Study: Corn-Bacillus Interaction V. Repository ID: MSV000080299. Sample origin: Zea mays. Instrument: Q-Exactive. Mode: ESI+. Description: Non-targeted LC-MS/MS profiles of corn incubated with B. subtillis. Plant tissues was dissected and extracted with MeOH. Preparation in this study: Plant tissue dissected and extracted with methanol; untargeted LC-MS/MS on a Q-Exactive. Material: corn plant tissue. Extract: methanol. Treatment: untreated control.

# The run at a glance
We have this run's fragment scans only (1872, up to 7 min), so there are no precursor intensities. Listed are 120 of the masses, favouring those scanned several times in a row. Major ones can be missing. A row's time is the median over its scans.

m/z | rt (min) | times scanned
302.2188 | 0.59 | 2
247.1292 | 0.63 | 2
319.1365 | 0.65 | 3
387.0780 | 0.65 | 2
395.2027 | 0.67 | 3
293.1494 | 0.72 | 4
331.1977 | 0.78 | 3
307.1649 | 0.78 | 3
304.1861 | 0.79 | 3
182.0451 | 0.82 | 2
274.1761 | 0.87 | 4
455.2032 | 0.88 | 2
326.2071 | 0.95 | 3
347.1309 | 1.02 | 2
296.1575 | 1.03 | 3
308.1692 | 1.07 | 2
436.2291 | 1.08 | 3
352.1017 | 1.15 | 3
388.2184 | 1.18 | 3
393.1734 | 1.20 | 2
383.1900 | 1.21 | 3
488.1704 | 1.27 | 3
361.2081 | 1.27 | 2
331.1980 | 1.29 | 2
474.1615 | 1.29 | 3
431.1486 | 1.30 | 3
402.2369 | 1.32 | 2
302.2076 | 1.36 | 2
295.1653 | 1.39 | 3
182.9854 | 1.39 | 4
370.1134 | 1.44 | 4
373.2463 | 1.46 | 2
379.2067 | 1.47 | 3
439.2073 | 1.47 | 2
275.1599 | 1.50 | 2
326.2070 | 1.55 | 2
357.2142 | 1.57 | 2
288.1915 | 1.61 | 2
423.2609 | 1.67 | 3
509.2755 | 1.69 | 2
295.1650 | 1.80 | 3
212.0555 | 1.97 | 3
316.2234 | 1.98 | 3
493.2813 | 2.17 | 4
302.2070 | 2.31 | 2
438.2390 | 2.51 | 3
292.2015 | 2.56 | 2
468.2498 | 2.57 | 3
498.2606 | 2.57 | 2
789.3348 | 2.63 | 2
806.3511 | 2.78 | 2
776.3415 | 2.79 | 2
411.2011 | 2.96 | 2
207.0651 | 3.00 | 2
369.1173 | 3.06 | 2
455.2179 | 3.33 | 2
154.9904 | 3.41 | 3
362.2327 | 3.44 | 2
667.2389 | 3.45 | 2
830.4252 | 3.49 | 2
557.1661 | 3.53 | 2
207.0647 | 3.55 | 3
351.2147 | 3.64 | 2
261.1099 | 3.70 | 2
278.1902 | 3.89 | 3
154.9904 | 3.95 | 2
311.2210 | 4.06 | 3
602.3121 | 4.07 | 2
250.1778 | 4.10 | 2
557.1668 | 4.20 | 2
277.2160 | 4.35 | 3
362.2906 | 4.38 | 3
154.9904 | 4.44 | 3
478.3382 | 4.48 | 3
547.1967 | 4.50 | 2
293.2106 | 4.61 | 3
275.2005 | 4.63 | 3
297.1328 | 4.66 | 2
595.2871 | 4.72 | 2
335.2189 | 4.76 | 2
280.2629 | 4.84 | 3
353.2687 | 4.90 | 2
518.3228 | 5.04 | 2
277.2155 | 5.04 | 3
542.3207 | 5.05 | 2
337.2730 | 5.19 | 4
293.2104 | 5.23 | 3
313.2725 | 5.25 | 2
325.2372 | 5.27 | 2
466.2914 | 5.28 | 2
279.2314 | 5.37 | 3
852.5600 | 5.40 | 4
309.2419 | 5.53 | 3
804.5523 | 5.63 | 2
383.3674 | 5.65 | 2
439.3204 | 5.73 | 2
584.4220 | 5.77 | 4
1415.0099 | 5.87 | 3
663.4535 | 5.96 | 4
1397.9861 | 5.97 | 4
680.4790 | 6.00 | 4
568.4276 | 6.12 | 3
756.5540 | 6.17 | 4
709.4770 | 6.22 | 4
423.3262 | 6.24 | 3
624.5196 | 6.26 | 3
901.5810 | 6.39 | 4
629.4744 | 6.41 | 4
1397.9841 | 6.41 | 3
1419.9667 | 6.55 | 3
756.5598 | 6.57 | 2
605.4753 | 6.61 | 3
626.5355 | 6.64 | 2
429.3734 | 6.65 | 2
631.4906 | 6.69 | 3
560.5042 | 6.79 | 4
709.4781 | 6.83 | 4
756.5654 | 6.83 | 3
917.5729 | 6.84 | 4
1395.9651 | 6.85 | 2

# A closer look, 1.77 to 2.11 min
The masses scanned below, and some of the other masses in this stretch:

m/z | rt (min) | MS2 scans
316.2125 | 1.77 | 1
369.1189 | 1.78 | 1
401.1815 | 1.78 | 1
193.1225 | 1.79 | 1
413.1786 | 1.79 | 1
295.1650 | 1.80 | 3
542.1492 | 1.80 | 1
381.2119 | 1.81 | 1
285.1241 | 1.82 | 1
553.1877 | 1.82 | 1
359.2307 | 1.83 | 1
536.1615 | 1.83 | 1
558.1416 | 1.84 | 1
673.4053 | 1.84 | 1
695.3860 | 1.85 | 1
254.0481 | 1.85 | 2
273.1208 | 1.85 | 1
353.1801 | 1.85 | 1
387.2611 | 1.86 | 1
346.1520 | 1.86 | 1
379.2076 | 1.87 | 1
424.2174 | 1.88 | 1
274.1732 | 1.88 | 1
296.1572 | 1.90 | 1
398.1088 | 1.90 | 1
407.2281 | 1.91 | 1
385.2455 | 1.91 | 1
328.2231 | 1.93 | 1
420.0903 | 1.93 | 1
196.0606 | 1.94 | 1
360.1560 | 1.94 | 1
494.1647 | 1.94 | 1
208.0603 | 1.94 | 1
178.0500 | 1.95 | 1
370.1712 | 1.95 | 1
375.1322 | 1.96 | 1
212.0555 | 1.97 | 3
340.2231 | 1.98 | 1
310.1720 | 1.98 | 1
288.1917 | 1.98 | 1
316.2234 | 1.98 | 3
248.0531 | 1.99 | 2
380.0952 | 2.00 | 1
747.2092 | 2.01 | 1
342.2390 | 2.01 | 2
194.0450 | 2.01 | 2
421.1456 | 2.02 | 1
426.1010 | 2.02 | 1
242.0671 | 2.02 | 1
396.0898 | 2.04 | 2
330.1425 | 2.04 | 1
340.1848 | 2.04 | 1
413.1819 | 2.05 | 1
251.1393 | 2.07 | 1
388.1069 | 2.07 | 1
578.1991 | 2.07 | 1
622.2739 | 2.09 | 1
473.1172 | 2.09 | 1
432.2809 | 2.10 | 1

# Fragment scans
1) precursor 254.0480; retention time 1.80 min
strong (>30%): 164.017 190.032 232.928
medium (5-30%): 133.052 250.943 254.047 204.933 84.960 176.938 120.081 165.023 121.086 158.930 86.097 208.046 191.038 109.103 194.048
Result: Ion C11H12NO4S+, likely [M+H]+ of C11H11NO4S; structure open. Estimated probability 0.90. Class: Indoles and derivatives.
Peak assignments: 254.047: precursor; 190.032: C10H8NOS+ loss of CH2O2 + H2O; 164.017: C8H6NOS+ loss of C3H6O3; 133.052: C8H7NO+•; 120.081: C8H10N+

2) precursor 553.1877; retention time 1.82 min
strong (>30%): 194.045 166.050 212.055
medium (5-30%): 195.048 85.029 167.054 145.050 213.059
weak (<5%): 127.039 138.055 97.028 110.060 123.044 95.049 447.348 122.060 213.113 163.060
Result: Tentatively DIBOA dihexose, COc1ccc2c(c1)OC(OC1OC(CO)C(O)C(OC3OC(CO)C(O)C(O)C3O)C1O)C(=O)N2O or a related isomer (C21H29NO15, [M+NH4]+). Estimated probability 0.53.
Peak assignments: 212.055: C9H10NO5+; 194.045: C9H8NO4+; 166.050: C8H8NO3+; 145.050: C6H9O4+; 85.029: C4H5O2+
Chance of each structure for C21H29NO15 [M+NH4]+: DIBOA dihexose, COc1ccc2c(c1)OC(OC1OC(CO)C(O)C(OC3OC(CO)C(O)C(O)C3O)C1O)C(=O)N2O (0.26); COc1ccc2c(c1)OC(OC1OC(CO)C(O)C(O)C1O)C(=O)N2OC1OC(CO)C(O)C(O)C1O (0.13); COc1ccc2c(c1)OC(OC1OC(COC3OC(CO)C(O)C(O)C3O)C(O)C(O)C1O)C(=O)N2O (in silico) (0.05); COc1ccc2c(c1)OC(OC1OC(CO)C(OC3OC(CO)C(O)C(O)C3O)C(O)C1O)C(=O)N2O (in silico) (0.03); DIMBOA + O-Hex-Hex, COc1ccc2c(c1)OC(OC1OC(CO)C(O)C(O)C1OC1OC(CO)C(O)C(O)C1O)C(=O)N2O (in silico) (0.03); none of these (0.50)

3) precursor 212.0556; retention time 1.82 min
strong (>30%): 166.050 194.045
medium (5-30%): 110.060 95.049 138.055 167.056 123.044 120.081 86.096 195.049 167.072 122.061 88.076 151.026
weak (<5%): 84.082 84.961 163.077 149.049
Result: Composition C9H10NO5+; not identified further. Estimated probability 1.00. Class: Benzoxazines.
Peak assignments: 194.045: C9H8NO4+ loss of H2O; 166.050: C8H8NO3+ loss of CH2O2; 138.055: C7H8NO2+ loss of C2H2O3; 123.044: C7H7O2+ loss of C2H3NO3; 110.060: C6H8NO+; 95.049: C6H7O+

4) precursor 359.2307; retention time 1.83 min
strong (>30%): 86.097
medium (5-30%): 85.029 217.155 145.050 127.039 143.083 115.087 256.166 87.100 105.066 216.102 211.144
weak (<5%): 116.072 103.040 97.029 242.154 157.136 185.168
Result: Small ions: 115.087 C5H11N2O+, 86.097 C5H12N+, 85.029 C4H5O2+. Often a marker: 86.097 (leucine or isoleucine immonium); isomers are possible.

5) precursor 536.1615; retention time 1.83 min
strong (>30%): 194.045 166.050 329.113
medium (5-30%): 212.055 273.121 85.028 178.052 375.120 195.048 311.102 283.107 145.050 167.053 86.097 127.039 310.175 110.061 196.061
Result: Appears at about the same time as scan 2, and together they fit one molecule, C21H29NO15, as [M+NH4]+ there and [M+H]+ here. That would make the ion C21H30NO15+.
Peak assignments: 329.113: C14H19NO8+•; 273.121: C12H19NO6+•; 212.055: C9H10NO5+; 196.061: C9H10NO4+; 194.045: C9H8NO4+; 166.050: C8H8NO3+; 145.050: C6H9O4+; 127.039: C6H7O3+; 86.097: C5H12N+; 85.028: C4H5O2+
Chance of each structure for C21H29NO15 [M+H]+: DIBOA dihexose, COc1ccc2c(c1)OC(OC1OC(CO)C(O)C(OC3OC(CO)C(O)C(O)C3O)C1O)C(=O)N2O (0.10); COc1ccc2c(c1)OC(OC1OC(COC3OC(CO)C(O)C(O)C3O)C(O)C(O)C1O)C(=O)N2O (in silico) (0.03); none of these (0.87)

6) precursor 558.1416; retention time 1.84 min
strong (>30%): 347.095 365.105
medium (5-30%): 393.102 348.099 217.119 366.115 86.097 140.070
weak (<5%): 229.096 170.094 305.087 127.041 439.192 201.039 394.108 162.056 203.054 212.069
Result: Appears at about the same time as scan 2, and together they fit one molecule, C21H29NO15, as [M+NH4]+ there and [M+Na]+ here. The ion is then C21H29NNaO15+.
Peak assignments: 366.115: C15H21NNaO8+; 365.105: C12H22NaO11+; 217.119: C12H18NaO2+; 170.094: C10H13NNa+; 140.070: C7H10NO2+; 86.097: C5H12N+
Chance of each structure for C21H29NO15 [M+Na]+: COc1ccc2c(c1)OC(OC1OC(COC3OC(CO)C(O)C(O)C3O)C(O)C(O)C1O)C(=O)N2O (in silico) (0.07); COc1ccc2c(c1)OC(OC1OC(CO)C(OC3OC(CO)C(O)C(O)C3O)C(O)C1O)C(=O)N2O (in silico) (0.05); none of these (0.88)

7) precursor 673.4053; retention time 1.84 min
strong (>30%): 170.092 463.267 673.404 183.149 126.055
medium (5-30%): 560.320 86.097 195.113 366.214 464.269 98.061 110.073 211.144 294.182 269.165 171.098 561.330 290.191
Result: Small ions: 98.061 C5H8NO+, 86.097 C5H12N+. Often a marker: 86.097 (leucine or isoleucine immonium); isomers are possible.

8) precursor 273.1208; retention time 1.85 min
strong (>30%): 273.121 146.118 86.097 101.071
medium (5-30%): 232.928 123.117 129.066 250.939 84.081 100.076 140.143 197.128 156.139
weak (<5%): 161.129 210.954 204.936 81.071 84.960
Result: Small ions: 129.066 C5H9N2O2+, 123.117 C9H15+, 101.071 C4H9N2O+, 86.097 C5H12N+, 84.081 C5H10N+, 81.071 C6H9+. Often a marker: 86.097 (leucine or isoleucine immonium); isomers are possible.

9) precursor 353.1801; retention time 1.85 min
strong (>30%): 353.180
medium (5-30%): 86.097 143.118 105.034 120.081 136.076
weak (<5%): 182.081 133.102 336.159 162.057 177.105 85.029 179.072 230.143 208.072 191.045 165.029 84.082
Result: Small ions: 120.081 C8H10N+, 86.097 C5H12N+, 85.029 C4H5O2+, 84.082 C5H10N+. Often a marker: 120.081 (phenylalanine immonium), 86.097 (leucine or isoleucine immonium), 84.082 (lysine or pipecolate immonium); isomers are possible.

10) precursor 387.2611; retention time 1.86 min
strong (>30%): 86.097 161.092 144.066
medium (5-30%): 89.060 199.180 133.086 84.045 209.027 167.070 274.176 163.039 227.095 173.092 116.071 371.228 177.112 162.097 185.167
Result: Ion C18H35N4O5+, likely [M+H]+ of C18H34N4O5; structure open. Estimated probability 0.76.
Peak assignments: 371.228: C17H31N4O5+ loss of CH4; 274.176: C12H24N3O4+; 199.180: C11H23N2O+; 173.092: C7H13N2O3+; 167.070: C9H11O3+; 163.039: C9H7O3+; 161.092: C6H13N2O3+; 144.066: C6H10NO3+; 116.071: C5H10NO2+; 86.097: C5H12N+; 84.045: C4H6NO+

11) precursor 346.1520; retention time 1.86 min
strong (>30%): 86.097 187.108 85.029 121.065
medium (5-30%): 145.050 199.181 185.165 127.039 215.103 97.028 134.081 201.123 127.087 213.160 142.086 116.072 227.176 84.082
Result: Ion formula probably C15H24NO8+. A better scan would help confirm this. Estimated probability 0.72.
Peak assignments: 145.050: C6H9O4+; 127.039: C6H7O3+; 121.065: C8H9O+; 97.028: C5H5O2+; 85.029: C4H5O2+

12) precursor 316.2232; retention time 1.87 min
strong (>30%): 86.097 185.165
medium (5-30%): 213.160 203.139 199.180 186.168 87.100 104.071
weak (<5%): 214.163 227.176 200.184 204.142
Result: Ion C15H30N3O4+, likely [M+H]+ of C15H29N3O4; structure open. Estimated probability 0.98.
Peak assignments: 213.160: C11H21N2O2+; 203.139: C9H19N2O3+; 199.180: C11H23N2O+; 185.165: C10H21N2O+; 104.071: C4H10NO2+; 86.097: C5H12N+

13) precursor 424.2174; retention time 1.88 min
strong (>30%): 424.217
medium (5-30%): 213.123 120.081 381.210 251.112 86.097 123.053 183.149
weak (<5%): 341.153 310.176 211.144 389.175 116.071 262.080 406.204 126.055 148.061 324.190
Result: Losses from the precursor: HNCO to 381.210. Small ions: 126.055 C6H8NO2+, 120.081 C8H10N+, 116.071 C5H10NO2+, 86.097 C5H12N+. Often a marker: 120.081 (phenylalanine immonium), 86.097 (leucine or isoleucine immonium); isomers are possible.

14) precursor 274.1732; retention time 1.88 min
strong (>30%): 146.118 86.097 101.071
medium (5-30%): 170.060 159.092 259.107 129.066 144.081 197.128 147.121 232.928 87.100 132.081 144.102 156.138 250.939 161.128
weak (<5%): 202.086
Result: Small ions: 86.097 C5H12N+. Often a marker: 86.097 (leucine or isoleucine immonium); isomers are possible.

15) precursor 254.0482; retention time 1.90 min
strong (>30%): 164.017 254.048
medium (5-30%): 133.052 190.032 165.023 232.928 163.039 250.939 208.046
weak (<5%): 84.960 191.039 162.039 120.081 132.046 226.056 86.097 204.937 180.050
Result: Ion C11H12NO4S+, likely [M+H]+ of C11H11NO4S; structure open. Estimated probability 0.96.
Peak assignments: 254.048: precursor; 190.032: C10H8NOS+ loss of CH2O2 + H2O; 164.017: C8H6NOS+ loss of C3H6O3; 163.039: C9H7O3+ loss of C2H5NOS; 133.052: C8H7NO+•; 120.081: C8H10N+

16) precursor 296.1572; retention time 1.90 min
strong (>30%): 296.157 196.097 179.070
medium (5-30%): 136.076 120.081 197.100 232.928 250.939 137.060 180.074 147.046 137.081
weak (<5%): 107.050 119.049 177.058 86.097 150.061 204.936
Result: Ion formula probably C12H23N3NaO4+. Another ion of the same compound would help confirm this. Estimated probability 0.70.
Peak assignments: 296.157: precursor; 196.097: C10H14NO3+; 179.070: C10H11O3+; 137.060: C8H9O2+; 136.076: C8H10NO+; 120.081: C8H10N+; 119.049: C8H7O+; 107.050: C7H7O+; 86.097: C5H12N+

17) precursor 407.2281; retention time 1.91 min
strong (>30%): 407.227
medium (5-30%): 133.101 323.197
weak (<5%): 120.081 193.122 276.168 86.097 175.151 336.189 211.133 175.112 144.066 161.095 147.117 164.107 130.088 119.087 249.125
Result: Small ions: 164.107 C10H14NO+, 147.117 C11H15+, 144.066 C6H10NO3+, 133.101 C10H13+, 120.081 C8H10N+, 86.097 C5H12N+. Often a marker: 120.081 (phenylalanine immonium), 86.097 (leucine or isoleucine immonium); isomers are possible.

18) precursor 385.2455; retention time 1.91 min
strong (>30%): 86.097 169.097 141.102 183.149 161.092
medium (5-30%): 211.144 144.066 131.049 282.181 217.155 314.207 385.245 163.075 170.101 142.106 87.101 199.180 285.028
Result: Ion C18H33N4O5+, likely [M+H]+ of C18H32N4O5; structure open. A better scan would help confirm this. Estimated probability 0.79.
Peak assignments: 385.245: precursor; 314.207: C15H28N3O4+ loss of C3H5NO; 282.181: C14H24N3O3+; 217.155: C10H21N2O3+; 211.144: C11H19N2O2+; 199.180: C11H23N2O+; 183.149: C10H19N2O+; 169.097: C8H13N2O2+; 163.075: C10H11O2+; 161.092: C6H13N2O3+; 144.066: C6H10NO3+; 141.102: C7H13N2O+; 131.049: C9H7O+; 86.097: C5H12N+
Chance of each structure for C18H32N4O5 [M+H]+: CC(C)CC(NC(=O)C1CCCN1C(=O)C(N)C(C)C)C(=O)NCC(=O)O (in silico) (0.11); CCC(C)C(NC(=O)C1CCCN1C(=O)C(N)C(C)C)C(=O)NCC(=O)O (in silico) (0.03); none of these (0.86)

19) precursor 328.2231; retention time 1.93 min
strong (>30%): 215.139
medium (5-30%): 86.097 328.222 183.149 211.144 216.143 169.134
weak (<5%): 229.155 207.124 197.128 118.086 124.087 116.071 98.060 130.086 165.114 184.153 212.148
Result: Ion C16H30N3O4+, likely [M+H]+ of C16H29N3O4; structure open. Estimated probability 0.96.
Peak assignments: 328.222: precursor; 229.155: C11H21N2O3+ loss of C5H9NO; 215.139: C10H19N2O3+; 211.144: C11H19N2O2+; 183.149: C10H19N2O+; 169.134: C9H17N2O+; 86.097: C5H12N+
Chance of each structure for C16H29N3O4 [M+H]+: Ile-Pro-Val, CCC(C)C(N)C(=O)N1CCCC1C(=O)NC(C(=O)O)C(C)C (0.28); Leu-Pro-Val, CC(C)CC(N)C(=O)N1CCCC1C(=O)NC(C(=O)O)C(C)C (0.14); Diprotin B, CC(C)CC(NC(=O)C1CCCN1C(=O)C(N)C(C)C)C(=O)O (0.08); CCC(C)C(NC(=O)C1CCCN1C(=O)C(N)C(C)C)C(=O)O (0.06); none of these (0.44)

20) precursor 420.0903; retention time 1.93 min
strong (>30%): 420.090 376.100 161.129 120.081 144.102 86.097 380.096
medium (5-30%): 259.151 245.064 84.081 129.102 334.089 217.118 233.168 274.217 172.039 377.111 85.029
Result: Ion C17H19NNaO10+, likely [M+Na]+ of C17H19NO10; structure open. A better scan would help confirm this. Estimated probability 0.87.
Peak assignments: 420.090: precursor; 376.100: C16H19NNaO8+ loss of CO2; 334.089: C14H17NNaO7+ loss of C3H2O3; 245.064: C8H14NaO7+; 172.039: C10H6NO2+; 144.102: C7H14NO2+; 120.081: C8H10N+; 86.097: C5H12N+; 85.029: C4H5O2+; 84.081: C5H10N+
Chance of each structure for C17H19NO10 [M+Na]+: O=C(O)CC(=O)OCC1OC(OC2C(O)=Nc3ccccc32)C(O)C(O)C1O (in silico) (0.11); O=C(O)CC(=O)OCC1OC(Oc2cc3cc[nH]c3cc2O)C(O)C(O)C1O (0.03); none of these (0.86)

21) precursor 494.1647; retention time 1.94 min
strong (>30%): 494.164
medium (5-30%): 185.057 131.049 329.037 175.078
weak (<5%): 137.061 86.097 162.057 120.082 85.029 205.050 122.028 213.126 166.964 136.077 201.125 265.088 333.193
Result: Small ions: 136.077 C8H10NO+, 86.097 C5H12N+, 85.029 C4H5O2+. Often a marker: 136.077 (tyrosine immonium), 86.097 (leucine or isoleucine immonium); isomers are possible.

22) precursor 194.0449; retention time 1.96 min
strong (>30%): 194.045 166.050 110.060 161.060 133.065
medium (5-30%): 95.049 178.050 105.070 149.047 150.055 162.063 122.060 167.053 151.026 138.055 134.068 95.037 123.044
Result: Composition C9H8NO4+; not identified further. Estimated probability 1.00.
Peak assignments: 194.045: precursor; 166.050: C8H8NO3+ loss of CO; 151.026: C7H5NO3+•; 150.055: C8H8NO2+ loss of CO2; 149.047: C8H7NO2+•; 138.055: C7H8NO2+ loss of C2O2; 123.044: C7H7O2+ loss of C2HNO2; 122.060: C7H8NO+ loss of C2O3; 110.060: C6H8NO+ loss of C3O3; 95.049: C6H7O+ loss of C3HNO3

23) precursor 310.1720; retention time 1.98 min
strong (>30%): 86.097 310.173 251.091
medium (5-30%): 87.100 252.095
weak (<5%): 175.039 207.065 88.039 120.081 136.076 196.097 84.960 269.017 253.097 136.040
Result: Ion C13H25N3NaO4+, likely [M+Na]+ of C13H25N3O4; structure open. Estimated probability 0.90. Class: Polypeptides. Another ion of the same compound would help confirm this.
Peak assignments: 310.173: precursor; 86.097: C5H12N+

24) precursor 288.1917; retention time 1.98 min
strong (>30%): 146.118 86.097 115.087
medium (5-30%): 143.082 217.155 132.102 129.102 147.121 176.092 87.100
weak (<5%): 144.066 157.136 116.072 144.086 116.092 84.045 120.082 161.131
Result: Comes out with scan 23, and the two masses fit one molecule, C13H25N3O4, as [M+Na]+ there and [M+H]+ here. So this ion is probably C13H26N3O4+.
Peak assignments: 217.155: C10H21N2O3+ loss of C3H5NO; 176.092: C7H14NO4+; 146.118: C7H16NO2+; 143.082: C6H11N2O2+; 132.102: C6H14NO2+; 129.102: C6H13N2O+; 115.087: C5H11N2O+; 86.097: C5H12N+
Chance of each structure for C13H25N3O4 [M+H]+: COC(=O)C(CC(C)C)NC(=O)C(C)NC(=O)C(C)N (in silico) (0.12); CCC(C)C(NC(=O)C(C)NC(=O)C(C)N)C(=O)OC (in silico) (0.04); none of these (0.84)

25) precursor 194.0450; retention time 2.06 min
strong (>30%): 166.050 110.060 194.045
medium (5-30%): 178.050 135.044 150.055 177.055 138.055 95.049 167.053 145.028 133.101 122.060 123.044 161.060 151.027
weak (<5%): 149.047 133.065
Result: Composition C9H8NO4+; not identified further. Estimated probability 1.00.
Peak assignments: 194.045: precursor; 166.050: C8H8NO3+ loss of CO; 150.055: C8H8NO2+ loss of CO2; 138.055: C7H8NO2+ loss of C2O2; 135.044: C8H7O2+ loss of CHNO2; 123.044: C7H7O2+ loss of C2HNO2; 122.060: C7H8NO+ loss of C2O3; 110.060: C6H8NO+ loss of C3O3; 95.049: C6H7O+ loss of C3HNO3

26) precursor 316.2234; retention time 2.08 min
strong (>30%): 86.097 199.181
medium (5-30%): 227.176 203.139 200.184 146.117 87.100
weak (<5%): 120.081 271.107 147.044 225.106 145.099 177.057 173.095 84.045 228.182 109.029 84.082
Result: Ion C15H30N3O4+, likely [M+H]+ of C15H29N3O4; structure open. Estimated probability 0.94.
Peak assignments: 227.176: C12H23N2O2+ loss of C3H7NO2; 203.139: C9H19N2O3+; 199.181: C11H23N2O+; 147.044: C9H7O2+; 146.117: C7H16NO2+; 120.081: C8H10N+; 86.097: C5H12N+

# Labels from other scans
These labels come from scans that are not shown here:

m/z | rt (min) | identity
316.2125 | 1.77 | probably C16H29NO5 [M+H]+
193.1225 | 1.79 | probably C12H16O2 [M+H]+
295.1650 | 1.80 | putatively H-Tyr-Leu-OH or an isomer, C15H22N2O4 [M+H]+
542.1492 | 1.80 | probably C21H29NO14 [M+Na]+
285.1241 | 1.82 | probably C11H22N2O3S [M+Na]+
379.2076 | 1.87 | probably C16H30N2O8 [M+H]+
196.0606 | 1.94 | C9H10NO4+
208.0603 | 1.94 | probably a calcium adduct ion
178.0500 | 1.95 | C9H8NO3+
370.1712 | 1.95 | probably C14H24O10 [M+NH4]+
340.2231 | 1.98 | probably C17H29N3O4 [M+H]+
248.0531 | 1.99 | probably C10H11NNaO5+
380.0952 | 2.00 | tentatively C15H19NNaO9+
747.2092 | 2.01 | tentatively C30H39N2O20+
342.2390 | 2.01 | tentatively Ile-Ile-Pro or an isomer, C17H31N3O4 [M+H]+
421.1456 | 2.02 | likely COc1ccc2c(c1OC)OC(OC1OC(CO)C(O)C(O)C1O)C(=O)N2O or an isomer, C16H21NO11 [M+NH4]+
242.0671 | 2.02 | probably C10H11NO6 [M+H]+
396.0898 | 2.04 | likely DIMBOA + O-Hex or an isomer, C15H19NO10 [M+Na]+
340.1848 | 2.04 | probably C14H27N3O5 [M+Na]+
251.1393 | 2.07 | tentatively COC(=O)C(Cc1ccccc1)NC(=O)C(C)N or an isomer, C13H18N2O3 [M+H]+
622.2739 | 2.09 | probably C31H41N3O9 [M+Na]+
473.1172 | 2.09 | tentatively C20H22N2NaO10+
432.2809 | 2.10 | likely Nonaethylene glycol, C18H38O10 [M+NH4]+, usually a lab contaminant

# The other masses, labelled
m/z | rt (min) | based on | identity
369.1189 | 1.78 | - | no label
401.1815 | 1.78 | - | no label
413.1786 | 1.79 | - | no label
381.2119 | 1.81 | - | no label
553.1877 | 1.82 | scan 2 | tentatively DIBOA dihexose or an isomer, C21H29NO15 [M+NH4]+
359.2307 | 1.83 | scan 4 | no label
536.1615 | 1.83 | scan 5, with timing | probably [M+H]+ of the molecule that gives 553.1877 (tentatively DIBOA dihexose or an isomer)
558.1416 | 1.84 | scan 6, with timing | probably [M+Na]+ of the molecule that gives 553.1877 (tentatively DIBOA dihexose or an isomer)
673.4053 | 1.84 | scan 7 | no label
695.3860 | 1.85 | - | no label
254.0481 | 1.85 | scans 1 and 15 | probably C11H11NO4S [M+H]+
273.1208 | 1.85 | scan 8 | no label
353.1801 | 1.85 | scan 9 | no label
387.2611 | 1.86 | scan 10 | probably C18H34N4O5 [M+H]+
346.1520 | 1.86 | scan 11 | tentatively C15H24NO8+
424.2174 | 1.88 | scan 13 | no label
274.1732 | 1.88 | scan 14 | no label
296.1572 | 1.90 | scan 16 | tentatively C12H23N3NaO4+
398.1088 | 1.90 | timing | probably [M+H]+ of the molecule that gives 420.0903 (C17H19NO10)
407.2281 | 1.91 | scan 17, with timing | probably [M+Na]+ of the molecule that gives 385.2455 (C18H32N4O5)
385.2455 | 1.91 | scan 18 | probably C18H32N4O5 [M+H]+
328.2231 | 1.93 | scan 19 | probably C16H29N3O4 [M+H]+
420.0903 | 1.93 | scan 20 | probably C17H19NO10 [M+Na]+
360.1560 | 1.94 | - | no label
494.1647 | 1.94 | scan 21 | no label
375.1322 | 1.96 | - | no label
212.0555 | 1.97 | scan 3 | C9H10NO5+
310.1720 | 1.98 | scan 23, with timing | probably [M+Na]+ of the molecule that gives 288.1917 (C13H25N3O4)
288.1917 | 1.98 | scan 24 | probably C13H25N3O4 [M+H]+
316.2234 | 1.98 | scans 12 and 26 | probably C15H29N3O4 [M+H]+
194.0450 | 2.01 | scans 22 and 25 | C9H8NO4+
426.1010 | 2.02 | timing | probably [M+Na]+ of the molecule that gives 421.1456 (C16H21NO11)
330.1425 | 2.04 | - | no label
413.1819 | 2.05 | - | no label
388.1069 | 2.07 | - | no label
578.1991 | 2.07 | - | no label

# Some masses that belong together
- At 1.82 min, 3 masses probably come from one molecule, tentatively DIBOA dihexose or an isomer (C21H29NO15): 553.1877 [M+NH4]+, 536.1615 [M+H]+ and 558.1416 [M+Na]+.
- At 1.91 min, 2 masses probably come from one molecule, C18H32N4O5: 385.2455 [M+H]+ and 407.2281 [M+Na]+.
- At 1.93 min, 2 masses probably come from one molecule, C17H19NO10: 420.0903 [M+Na]+ and 398.1088 [M+H]+.
- At 1.98 min, 2 masses probably come from one molecule, C13H25N3O4: 288.1917 [M+H]+ and 310.1720 [M+Na]+.
- At 2.02 min, 2 masses probably come from one molecule, likely COc1ccc2c(c1OC)OC(OC1OC(CO)C(O)C(O)C1O)C(=O)N2O or an isomer (C16H21NO11): 421.1456 [M+NH4]+ and 426.1010 [M+Na]+.